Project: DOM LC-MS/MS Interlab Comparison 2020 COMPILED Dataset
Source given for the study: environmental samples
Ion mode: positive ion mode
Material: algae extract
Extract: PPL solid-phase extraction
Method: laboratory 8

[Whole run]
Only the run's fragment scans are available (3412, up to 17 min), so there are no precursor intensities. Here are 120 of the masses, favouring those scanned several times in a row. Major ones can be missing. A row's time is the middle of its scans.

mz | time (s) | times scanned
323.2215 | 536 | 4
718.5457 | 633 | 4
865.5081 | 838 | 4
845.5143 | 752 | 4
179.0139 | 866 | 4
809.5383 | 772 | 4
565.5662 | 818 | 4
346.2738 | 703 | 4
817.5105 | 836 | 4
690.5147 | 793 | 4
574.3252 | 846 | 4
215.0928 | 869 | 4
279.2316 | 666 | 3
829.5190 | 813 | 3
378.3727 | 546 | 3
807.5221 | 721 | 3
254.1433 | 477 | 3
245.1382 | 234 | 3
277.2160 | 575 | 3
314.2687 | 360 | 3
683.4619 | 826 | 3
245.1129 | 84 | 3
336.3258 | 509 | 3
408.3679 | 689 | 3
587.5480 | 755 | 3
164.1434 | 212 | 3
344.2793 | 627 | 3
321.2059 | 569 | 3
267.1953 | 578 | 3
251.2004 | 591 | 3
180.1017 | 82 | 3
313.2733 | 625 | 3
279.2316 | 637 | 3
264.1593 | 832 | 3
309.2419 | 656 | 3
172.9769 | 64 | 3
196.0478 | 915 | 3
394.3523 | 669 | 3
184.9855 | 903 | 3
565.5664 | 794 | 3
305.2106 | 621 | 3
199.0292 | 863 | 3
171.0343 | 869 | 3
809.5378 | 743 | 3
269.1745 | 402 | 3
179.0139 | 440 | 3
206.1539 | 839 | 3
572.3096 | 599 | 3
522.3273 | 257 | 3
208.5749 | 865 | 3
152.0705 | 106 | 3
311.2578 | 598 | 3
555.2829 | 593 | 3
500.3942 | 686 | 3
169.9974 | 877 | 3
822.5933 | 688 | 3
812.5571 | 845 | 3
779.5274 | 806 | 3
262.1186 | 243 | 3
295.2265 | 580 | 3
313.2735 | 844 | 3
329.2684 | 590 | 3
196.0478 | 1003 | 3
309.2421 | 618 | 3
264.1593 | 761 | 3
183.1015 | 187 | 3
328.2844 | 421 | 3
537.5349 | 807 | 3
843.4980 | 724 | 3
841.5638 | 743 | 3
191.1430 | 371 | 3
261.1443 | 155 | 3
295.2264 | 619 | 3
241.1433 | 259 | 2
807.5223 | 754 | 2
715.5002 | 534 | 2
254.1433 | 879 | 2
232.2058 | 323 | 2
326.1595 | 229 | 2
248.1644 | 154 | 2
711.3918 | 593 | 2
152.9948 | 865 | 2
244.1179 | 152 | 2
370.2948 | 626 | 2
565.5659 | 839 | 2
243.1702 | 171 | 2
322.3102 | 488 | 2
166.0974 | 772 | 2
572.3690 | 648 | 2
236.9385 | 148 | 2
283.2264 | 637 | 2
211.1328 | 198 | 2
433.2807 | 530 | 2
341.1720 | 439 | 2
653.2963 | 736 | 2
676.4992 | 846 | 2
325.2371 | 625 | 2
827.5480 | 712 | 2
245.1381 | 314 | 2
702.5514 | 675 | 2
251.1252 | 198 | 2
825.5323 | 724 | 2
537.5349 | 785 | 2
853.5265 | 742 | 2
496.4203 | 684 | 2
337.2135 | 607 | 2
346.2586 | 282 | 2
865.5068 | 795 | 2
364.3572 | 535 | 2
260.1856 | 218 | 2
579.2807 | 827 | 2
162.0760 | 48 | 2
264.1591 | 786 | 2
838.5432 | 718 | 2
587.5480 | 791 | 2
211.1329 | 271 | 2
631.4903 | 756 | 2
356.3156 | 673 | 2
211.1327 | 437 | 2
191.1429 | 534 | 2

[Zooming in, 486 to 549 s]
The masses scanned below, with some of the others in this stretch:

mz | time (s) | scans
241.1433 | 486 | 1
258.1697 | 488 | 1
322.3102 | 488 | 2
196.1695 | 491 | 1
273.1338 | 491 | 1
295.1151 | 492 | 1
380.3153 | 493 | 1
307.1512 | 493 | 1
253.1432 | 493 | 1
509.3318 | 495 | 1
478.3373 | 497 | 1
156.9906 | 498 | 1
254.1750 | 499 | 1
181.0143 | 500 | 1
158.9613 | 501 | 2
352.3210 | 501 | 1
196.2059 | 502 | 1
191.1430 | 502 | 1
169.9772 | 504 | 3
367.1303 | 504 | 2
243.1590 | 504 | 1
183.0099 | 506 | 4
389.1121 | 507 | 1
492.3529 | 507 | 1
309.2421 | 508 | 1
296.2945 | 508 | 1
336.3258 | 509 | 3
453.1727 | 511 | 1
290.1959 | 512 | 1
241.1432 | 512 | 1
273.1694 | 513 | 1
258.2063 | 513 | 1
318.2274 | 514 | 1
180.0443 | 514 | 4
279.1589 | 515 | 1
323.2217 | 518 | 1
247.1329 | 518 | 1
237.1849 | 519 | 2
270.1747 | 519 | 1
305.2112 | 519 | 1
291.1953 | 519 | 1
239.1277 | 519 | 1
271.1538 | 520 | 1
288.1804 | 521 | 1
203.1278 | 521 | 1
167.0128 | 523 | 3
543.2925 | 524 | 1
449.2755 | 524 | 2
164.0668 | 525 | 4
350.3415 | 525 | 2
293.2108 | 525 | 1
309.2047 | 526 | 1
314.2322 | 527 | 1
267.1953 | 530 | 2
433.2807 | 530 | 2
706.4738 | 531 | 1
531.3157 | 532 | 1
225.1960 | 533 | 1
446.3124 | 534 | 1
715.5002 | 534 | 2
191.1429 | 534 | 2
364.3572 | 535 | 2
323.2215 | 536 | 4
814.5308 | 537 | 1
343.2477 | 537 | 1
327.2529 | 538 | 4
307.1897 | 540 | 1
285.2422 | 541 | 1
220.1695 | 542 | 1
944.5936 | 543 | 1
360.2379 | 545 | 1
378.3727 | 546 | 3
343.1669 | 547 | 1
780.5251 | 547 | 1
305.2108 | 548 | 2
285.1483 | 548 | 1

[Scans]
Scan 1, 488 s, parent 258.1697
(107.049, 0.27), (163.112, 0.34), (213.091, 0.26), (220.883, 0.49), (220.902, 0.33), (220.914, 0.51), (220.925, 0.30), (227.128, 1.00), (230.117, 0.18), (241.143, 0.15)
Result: Ion formula C13H24NO4+; adduct and structure open.

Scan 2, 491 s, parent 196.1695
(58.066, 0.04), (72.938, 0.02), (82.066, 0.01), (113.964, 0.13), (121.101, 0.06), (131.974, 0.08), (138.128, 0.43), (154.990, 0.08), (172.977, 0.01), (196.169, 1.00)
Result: Ion formula C12H22NO+; adduct and structure open. Confidence 1.00.
Peak formulas, by exact mass:
  58.066 C3H8N+
  121.101 C9H13+
  138.128 C9H16N+
  196.169 C12H22NO+ precursor

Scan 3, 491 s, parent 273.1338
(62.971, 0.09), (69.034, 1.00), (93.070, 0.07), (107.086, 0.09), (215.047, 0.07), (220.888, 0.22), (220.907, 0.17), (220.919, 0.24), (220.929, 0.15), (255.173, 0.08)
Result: Small ions: 107.086 C8H11+, 93.070 C7H9+.

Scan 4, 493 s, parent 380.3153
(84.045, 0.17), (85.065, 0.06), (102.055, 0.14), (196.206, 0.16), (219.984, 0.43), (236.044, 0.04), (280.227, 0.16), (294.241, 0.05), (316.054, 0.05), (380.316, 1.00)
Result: Small ions: 102.055 C4H8NO2+, 85.065 C5H9O+.

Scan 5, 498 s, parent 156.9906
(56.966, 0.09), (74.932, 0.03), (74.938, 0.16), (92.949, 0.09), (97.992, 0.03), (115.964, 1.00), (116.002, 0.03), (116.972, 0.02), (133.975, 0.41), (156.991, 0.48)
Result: Reads as inorganic or metal-containing ion. Confidence 0.80.

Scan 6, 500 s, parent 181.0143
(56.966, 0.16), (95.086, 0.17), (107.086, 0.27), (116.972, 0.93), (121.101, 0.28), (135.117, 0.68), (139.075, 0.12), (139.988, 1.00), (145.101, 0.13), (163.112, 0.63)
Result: Reads as inorganic or metal-containing ion. A better scan would help confirm this. Confidence 0.78.

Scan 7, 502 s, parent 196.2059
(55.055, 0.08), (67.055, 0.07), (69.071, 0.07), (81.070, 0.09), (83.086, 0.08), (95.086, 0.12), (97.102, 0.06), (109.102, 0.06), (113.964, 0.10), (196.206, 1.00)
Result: Ion formula C13H26N+; adduct and structure open. Confidence 1.00.
Peak formulas, by exact mass:
  55.055 C4H7+
  67.055 C5H7+
  69.071 C5H9+
  81.070 C6H9+
  83.086 C6H11+
  95.086 C7H11+
  97.102 C7H13+
  109.102 C8H13+
  196.206 C13H26N+ precursor

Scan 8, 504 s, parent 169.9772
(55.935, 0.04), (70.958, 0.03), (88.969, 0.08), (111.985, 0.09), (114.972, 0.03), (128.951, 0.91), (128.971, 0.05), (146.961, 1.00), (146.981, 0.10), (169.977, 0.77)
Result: Reads as inorganic or metal-containing ion. Confidence 0.80.

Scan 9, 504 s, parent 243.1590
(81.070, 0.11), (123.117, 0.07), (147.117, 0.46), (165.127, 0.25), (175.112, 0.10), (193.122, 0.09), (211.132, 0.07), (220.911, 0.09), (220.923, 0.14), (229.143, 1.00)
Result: A weak lead: FA 12:2;O2 methyl ester, C13H22O4, [M+H]+. Confidence 0.53.
Peak formulas, by exact mass:
  81.070 C6H9+
  123.117 C9H15+
  147.117 C11H15+
  165.127 C11H17O+
  175.112 C12H15O+
  193.122 C12H17O2+
  229.143 C12H21O4+

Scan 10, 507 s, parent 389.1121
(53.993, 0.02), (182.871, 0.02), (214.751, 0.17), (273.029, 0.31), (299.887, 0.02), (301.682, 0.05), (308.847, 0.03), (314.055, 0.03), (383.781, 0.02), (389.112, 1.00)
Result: Likely formula C18H23O6P ([M+Na]+, ion C18H23NaO6P+). Another ion of the same compound would help confirm this. Confidence 0.91.
Peak formulas, by exact mass:
  273.029 C12H11NaO4P+
  389.112 C18H23NaO6P+ precursor

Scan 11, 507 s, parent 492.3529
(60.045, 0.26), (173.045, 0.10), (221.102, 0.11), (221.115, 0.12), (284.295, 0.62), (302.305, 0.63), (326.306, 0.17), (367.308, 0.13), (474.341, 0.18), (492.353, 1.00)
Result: Likely formula C25H49NO8 ([M+H]+, ion C25H50NO8+). Confidence 0.83.
Peak formulas, by exact mass:
  60.045 C2H6NO+
  173.045 C7H9O5+
  221.102 C9H17O6+
  284.295 C18H38NO+
  302.305 C18H40NO2+
  326.306 C20H40NO2+
  492.353 C25H50NO8+ precursor

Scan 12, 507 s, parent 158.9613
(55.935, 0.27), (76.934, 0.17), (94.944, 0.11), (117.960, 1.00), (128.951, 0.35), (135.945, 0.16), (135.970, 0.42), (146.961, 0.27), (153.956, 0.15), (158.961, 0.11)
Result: Reads as salt cluster ion. Confidence 0.80.

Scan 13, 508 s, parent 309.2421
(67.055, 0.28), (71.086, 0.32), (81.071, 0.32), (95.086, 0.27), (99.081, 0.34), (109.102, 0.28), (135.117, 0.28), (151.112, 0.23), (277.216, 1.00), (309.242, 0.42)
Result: A weak lead: FA 18:3;O methyl ester, C19H32O3, [M+H]+. Confidence 0.61.
Peak formulas, by exact mass:
  67.055 C5H7+
  71.086 C5H11+
  81.071 C6H9+
  95.086 C7H11+
  99.081 C6H11O+
  109.102 C8H13+
  135.117 C10H15+
  151.112 C10H15O+
  277.216 C18H29O2+
  309.242 C19H33O3+ precursor

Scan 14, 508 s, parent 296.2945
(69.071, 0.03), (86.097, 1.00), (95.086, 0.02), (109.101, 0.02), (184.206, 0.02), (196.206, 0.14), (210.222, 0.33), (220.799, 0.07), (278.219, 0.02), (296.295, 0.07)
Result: Likely formula C19H37NO ([M+H]+, ion C19H38NO+). Confidence 0.78.
Peak formulas, by exact mass:
  86.097 C5H12N+
  196.206 C13H26N+
  210.222 C14H28N+
  296.295 C19H38NO+ precursor

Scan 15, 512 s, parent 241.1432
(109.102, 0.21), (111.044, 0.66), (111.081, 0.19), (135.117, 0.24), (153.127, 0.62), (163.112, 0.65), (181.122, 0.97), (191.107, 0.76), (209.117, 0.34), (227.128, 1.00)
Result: Likely formula C13H20O4 ([M+H]+, ion C13H21O4+). Confidence 0.72.
Ranked candidates for C13H20O4 [M+H]+:
  0.09 methyl 7-(3-hydroxy-5-oxocyclopenten-1-yl)heptanoate, COC(=O)CCCCCCC1=CC(O)CC1=O
  0.09 methyl 7-(2,5-dioxocyclopentyl)heptanoate, COC(=O)CCCCCCC1C(=O)CCC1=O
  0.04 methyl 7-(2-methyl-5-oxo-2H-furan-4-yl)heptanoate, COC(=O)CCCCCCC1=CC(C)OC1=O
  0.04 methyl 7-(4-hydroxy-5-oxocyclopenten-1-yl)heptanoate, COC(=O)CCCCCCC1=CCC(O)C1=O
  0.74 other
Peak formulas, by exact mass:
  109.102 C8H13+
  111.044 C6H7O2+
  111.081 C7H11O+
  135.117 C10H15+
  153.127 C10H17O+
  163.112 C11H15O+
  181.122 C11H17O2+
  191.107 C12H15O2+
  209.117 C12H17O3+
  227.128 C12H19O4+

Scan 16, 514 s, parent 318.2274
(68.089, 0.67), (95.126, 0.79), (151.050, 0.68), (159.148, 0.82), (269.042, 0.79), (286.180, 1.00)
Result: Ion formula C16H32NO5+; adduct and structure open. A better scan would help confirm this.

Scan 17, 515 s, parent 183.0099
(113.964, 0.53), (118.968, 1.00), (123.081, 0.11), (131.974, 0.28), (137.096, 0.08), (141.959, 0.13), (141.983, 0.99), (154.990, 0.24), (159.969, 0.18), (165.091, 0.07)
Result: Reads as inorganic or metal-containing ion. Confidence 0.80.

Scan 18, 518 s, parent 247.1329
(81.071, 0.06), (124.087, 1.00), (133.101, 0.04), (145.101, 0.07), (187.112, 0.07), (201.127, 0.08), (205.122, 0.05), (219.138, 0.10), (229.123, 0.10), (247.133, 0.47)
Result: Best ion formula, uncertain: C15H19O3+.

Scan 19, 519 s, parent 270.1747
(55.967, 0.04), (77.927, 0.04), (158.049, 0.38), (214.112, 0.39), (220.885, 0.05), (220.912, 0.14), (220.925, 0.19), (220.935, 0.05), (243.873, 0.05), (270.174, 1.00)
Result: Likely formula C12H23N5S ([M+H]+, ion C12H24N5S+). Confidence 0.88. Class: Triazines. A better scan would help confirm this.
Ranked candidates for C12H23N5S [M+H]+:
  0.36 CSc1nc(NC(C)(C)C)nc(NC(C)(C)C)n1
  0.64 other
Peak formulas, by exact mass:
  214.112 C8H16N5S+
  270.174 C12H24N5S+ precursor

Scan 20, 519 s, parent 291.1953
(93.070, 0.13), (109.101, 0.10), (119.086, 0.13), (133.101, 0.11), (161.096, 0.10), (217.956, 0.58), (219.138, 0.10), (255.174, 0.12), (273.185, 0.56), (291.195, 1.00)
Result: Ion formula C18H27O3+; adduct and structure open. Confidence 1.00.
Peak formulas, by exact mass:
  93.070 C7H9+
  109.101 C8H13+
  119.086 C9H11+
  133.101 C10H13+
  161.096 C11H13O+
  219.138 C14H19O2+
  255.174 C18H23O+
  273.185 C18H25O2+
  291.195 C18H27O3+ precursor

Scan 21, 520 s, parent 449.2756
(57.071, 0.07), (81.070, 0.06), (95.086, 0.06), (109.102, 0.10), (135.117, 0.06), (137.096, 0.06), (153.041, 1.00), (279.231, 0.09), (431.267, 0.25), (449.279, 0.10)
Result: Candidate ion formulas, none certain: C23H37N4O5+ 0.75. The first would be C23H36N4O5 as [M+H]+. Under C23H37N4O5+: assigned product ions: 431.267 C23H35N4O4+, 153.041 C5H5N4O2+, 137.096 C9H13O+, 135.117 C10H15+, 109.102 C8H13+, 95.086 C7H11+, 81.070 C6H9+, 57.071 C4H9+. Neutral losses: H2O to 431.267.

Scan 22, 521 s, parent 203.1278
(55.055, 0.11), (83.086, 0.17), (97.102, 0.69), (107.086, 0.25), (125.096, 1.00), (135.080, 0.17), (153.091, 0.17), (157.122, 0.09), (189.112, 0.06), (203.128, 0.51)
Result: Tentatively COC(=O)CCCCCCCC(=O)O (C10H18O4, [M+H]+). Confidence 0.66.
Ranked candidates for C10H18O4 [M+H]+:
  0.66 COC(=O)CCCCCCCC(=O)O
  0.09 Sebacic acid, O=C(O)CCCCCCCCC(=O)O
  0.25 other
Peak formulas, by exact mass:
  55.055 C4H7+
  83.086 C6H11+
  97.102 C7H13+
  107.086 C8H11+
  125.096 C8H13O+
  135.080 C9H11O+
  153.091 C9H13O2+
  157.122 C9H17O2+
  189.112 C9H17O4+
  203.128 C10H19O4+ precursor

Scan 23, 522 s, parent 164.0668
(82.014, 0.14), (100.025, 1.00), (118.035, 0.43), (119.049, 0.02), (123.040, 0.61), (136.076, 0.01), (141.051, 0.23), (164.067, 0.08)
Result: Reads as magnesium adduct ion (MgC6H10N3O+). Confidence 0.56.

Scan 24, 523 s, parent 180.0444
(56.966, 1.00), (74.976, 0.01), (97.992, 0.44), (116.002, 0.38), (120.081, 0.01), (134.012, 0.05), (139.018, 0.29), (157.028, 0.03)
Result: Reads as calcium adduct ion (CaC6H10N3O+). Confidence 0.90.

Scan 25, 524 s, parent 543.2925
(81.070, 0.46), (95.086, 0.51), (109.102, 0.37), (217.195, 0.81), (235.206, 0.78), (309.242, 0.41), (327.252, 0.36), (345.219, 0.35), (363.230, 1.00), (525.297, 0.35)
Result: Neutral losses: C6H12O6 to 363.230. Small ions: 109.102 C8H13+, 95.086 C7H11+, 81.070 C6H9+.

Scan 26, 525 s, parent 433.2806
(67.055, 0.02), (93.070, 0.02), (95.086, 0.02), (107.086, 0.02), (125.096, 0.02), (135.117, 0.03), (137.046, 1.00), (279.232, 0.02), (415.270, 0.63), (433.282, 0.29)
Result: Best ion formula, uncertain: C23H37N4O4+. Confidence 0.66.
Peak formulas, by exact mass:
  137.046 C5H5N4O+
  433.282 C23H37N4O4+ precursor

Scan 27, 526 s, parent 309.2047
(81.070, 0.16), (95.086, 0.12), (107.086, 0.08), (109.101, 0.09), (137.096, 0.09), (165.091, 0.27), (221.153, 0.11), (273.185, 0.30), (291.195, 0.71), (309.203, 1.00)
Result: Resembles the [M+H-2H2O]+ spectrum of FA 18:2;O3 (m/z 293.2111); the precursor differs by +O. That gives C18H29O4+. The scaffold is a hypothesis.
Peak formulas, by exact mass:
  81.070 C6H9+
  95.086 C7H11+
  107.086 C8H11+
  109.101 C8H13+
  137.096 C9H13O+
  165.091 C10H13O2+
  273.185 C18H25O2+
  291.195 C18H27O3+
  309.203 C18H29O4+ precursor

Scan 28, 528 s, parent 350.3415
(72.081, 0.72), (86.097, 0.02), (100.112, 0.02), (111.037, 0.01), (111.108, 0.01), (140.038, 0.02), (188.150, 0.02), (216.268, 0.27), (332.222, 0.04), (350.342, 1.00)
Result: Best ion formula, uncertain: C23H44NO+. A better scan would help confirm this. Confidence 0.78.
Peak formulas, by exact mass:
  72.081 C4H10N+
  350.342 C23H44NO+ precursor

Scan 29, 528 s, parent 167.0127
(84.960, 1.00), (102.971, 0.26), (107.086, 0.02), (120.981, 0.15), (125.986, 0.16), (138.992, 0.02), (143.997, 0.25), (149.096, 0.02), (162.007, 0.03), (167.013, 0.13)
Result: Reads as inorganic or metal-containing ion. Confidence 0.80.

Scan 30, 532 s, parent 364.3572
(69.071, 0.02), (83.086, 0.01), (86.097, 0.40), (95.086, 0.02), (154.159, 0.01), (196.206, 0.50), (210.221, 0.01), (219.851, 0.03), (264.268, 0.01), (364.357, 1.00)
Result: Best ion formula, uncertain: C24H46NO+. Confidence 0.84.
Peak formulas, by exact mass:
  86.097 C5H12N+
  196.206 C13H26N+
  364.357 C24H46NO+ precursor

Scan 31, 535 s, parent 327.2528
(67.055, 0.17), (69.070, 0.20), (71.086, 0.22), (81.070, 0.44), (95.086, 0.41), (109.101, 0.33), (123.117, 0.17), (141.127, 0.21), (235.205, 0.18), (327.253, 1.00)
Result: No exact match. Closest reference: MG 16:1 ([M+H-H2O]+ 311.2581), shifted by +15.9949 (+O). That gives C19H35O4+. The scaffold is a hypothesis.
Peak formulas, by exact mass:
  67.055 C5H7+
  69.070 C5H9+
  71.086 C5H11+
  81.070 C6H9+
  95.086 C7H11+
  109.101 C8H13+
  123.117 C9H15+
  141.127 C9H17O+
  235.205 C16H27O+
  327.253 C19H35O4+ precursor

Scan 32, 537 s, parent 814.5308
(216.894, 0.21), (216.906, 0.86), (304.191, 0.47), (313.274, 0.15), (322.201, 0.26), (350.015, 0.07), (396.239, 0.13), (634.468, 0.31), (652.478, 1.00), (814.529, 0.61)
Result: Best ion formula, uncertain: C43H76NO13+. Confidence 0.54.
Peak formulas, by exact mass:
  304.191 C18H26NO3+
  313.274 C19H37O3+
  322.201 C18H28NO4+
  396.239 C21H34NO6+
  634.468 C37H64NO7+
  652.478 C37H66NO8+
  814.529 C43H76NO13+ precursor

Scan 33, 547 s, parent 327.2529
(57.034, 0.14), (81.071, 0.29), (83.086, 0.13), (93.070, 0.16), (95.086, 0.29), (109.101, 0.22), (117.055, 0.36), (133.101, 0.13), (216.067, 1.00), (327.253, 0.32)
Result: Likely formula C19H34O4 ([M+H]+, ion C19H35O4+). Confidence 0.84.
Peak formulas, by exact mass:
  57.034 C3H5O+
  81.071 C6H9+
  83.086 C6H11+
  93.070 C7H9+
  95.086 C7H11+
  109.101 C8H13+
  117.055 C5H9O3+
  133.101 C10H13+
  327.253 C19H35O4+ precursor

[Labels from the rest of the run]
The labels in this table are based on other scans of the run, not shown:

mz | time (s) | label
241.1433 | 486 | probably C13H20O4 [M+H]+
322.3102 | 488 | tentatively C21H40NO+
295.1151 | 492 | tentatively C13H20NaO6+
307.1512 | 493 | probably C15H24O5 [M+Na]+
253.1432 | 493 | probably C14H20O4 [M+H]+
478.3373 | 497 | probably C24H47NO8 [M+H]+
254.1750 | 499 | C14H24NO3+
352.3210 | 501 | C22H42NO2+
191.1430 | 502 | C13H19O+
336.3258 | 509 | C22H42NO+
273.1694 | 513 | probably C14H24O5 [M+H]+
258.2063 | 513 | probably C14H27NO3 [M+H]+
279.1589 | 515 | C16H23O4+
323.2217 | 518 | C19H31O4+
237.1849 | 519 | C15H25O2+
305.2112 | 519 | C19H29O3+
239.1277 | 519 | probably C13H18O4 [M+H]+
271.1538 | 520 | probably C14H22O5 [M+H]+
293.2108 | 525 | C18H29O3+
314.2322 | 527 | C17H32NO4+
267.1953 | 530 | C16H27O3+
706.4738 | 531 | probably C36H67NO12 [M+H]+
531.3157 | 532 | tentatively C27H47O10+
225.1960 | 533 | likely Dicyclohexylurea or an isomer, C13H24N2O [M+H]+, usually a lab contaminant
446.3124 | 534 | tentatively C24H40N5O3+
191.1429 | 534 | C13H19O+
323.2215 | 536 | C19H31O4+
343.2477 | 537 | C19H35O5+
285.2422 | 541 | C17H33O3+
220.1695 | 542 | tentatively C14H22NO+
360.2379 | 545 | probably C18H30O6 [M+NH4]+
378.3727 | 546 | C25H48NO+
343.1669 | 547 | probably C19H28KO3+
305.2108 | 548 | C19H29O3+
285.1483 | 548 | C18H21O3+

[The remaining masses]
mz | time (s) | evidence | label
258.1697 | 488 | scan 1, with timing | probably [M+NH4]+ of the molecule that gives 241.1433 (C13H20O4)
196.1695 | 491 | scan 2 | C12H22NO+
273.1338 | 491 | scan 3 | unlabelled
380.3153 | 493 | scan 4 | unlabelled
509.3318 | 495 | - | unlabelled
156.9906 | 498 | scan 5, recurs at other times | probably an inorganic or metal-containing ion (perhaps background, or a peak's tail)
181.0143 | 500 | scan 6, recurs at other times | probably an inorganic or metal-containing ion (perhaps background, or a peak's tail)
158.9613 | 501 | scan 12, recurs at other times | probably a salt cluster ion (perhaps background, or a peak's tail)
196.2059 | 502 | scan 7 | C13H26N+
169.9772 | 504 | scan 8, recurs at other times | probably an inorganic or metal-containing ion (perhaps background, or a peak's tail)
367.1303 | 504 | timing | probably [M+H]+ of the molecule that gives 389.1121 (C18H23O6P)
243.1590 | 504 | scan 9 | tentatively FA 12:2;O2 methyl ester, C13H22O4 [M+H]+
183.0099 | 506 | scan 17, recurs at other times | probably an inorganic or metal-containing ion (perhaps background, or a peak's tail)
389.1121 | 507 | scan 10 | probably C18H23O6P [M+Na]+
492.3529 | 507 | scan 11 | probably C25H49NO8 [M+H]+
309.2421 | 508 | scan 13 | tentatively FA 18:3;O methyl ester, C19H32O3 [M+H]+
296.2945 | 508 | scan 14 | probably C19H37NO [M+H]+
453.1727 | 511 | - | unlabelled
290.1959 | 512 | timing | probably [M+NH4]+ of the molecule that gives 273.1694 (C14H24O5)
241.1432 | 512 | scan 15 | probably C13H20O4 [M+H]+
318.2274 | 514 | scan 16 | probably C16H32NO5+
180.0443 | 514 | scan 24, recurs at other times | probably a calcium adduct ion (perhaps background, or a peak's tail)
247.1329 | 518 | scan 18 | tentatively C15H19O3+
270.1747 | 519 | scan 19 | probably C12H23N5S [M+H]+
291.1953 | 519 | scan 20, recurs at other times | C18H27O3+ (perhaps background, or a peak's tail)
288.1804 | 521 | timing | probably [M+NH4]+ of the molecule that gives 271.1538 (C14H22O5)
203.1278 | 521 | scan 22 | tentatively COC(=O)CCCCCCCC(=O)O, C10H18O4 [M+H]+
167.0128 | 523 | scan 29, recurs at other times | probably an inorganic or metal-containing ion (perhaps background, or a peak's tail)
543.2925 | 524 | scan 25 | unlabelled
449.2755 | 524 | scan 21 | unlabelled
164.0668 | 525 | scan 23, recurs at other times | probably a magnesium adduct ion (perhaps background, or a peak's tail)
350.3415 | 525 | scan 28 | tentatively C23H44NO+
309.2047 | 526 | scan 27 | C18H29O4+
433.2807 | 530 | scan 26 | tentatively C23H37N4O4+
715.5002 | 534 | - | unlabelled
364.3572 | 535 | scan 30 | tentatively C24H46NO+
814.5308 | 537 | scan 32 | tentatively C43H76NO13+
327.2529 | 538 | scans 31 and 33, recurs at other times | probably C19H34O4 [M+H]+ (perhaps background, or a peak's tail)
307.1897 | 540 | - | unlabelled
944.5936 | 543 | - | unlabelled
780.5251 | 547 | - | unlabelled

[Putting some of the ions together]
- At 486 s, 2 masses probably come from one molecule, C13H20O4: 241.1433 [M+H]+ and 258.1697 [M+NH4]+.
- At 507 s, 2 masses probably come from one molecule, C18H23O6P: 389.1121 [M+Na]+ and 367.1303 [M+H]+.
- At 513 s, 2 masses probably come from one molecule, C14H24O5: 273.1694 [M+H]+ and 290.1959 [M+NH4]+.
- At 520 s, 2 masses probably come from one molecule, C14H22O5: 271.1538 [M+H]+ and 288.1804 [M+NH4]+.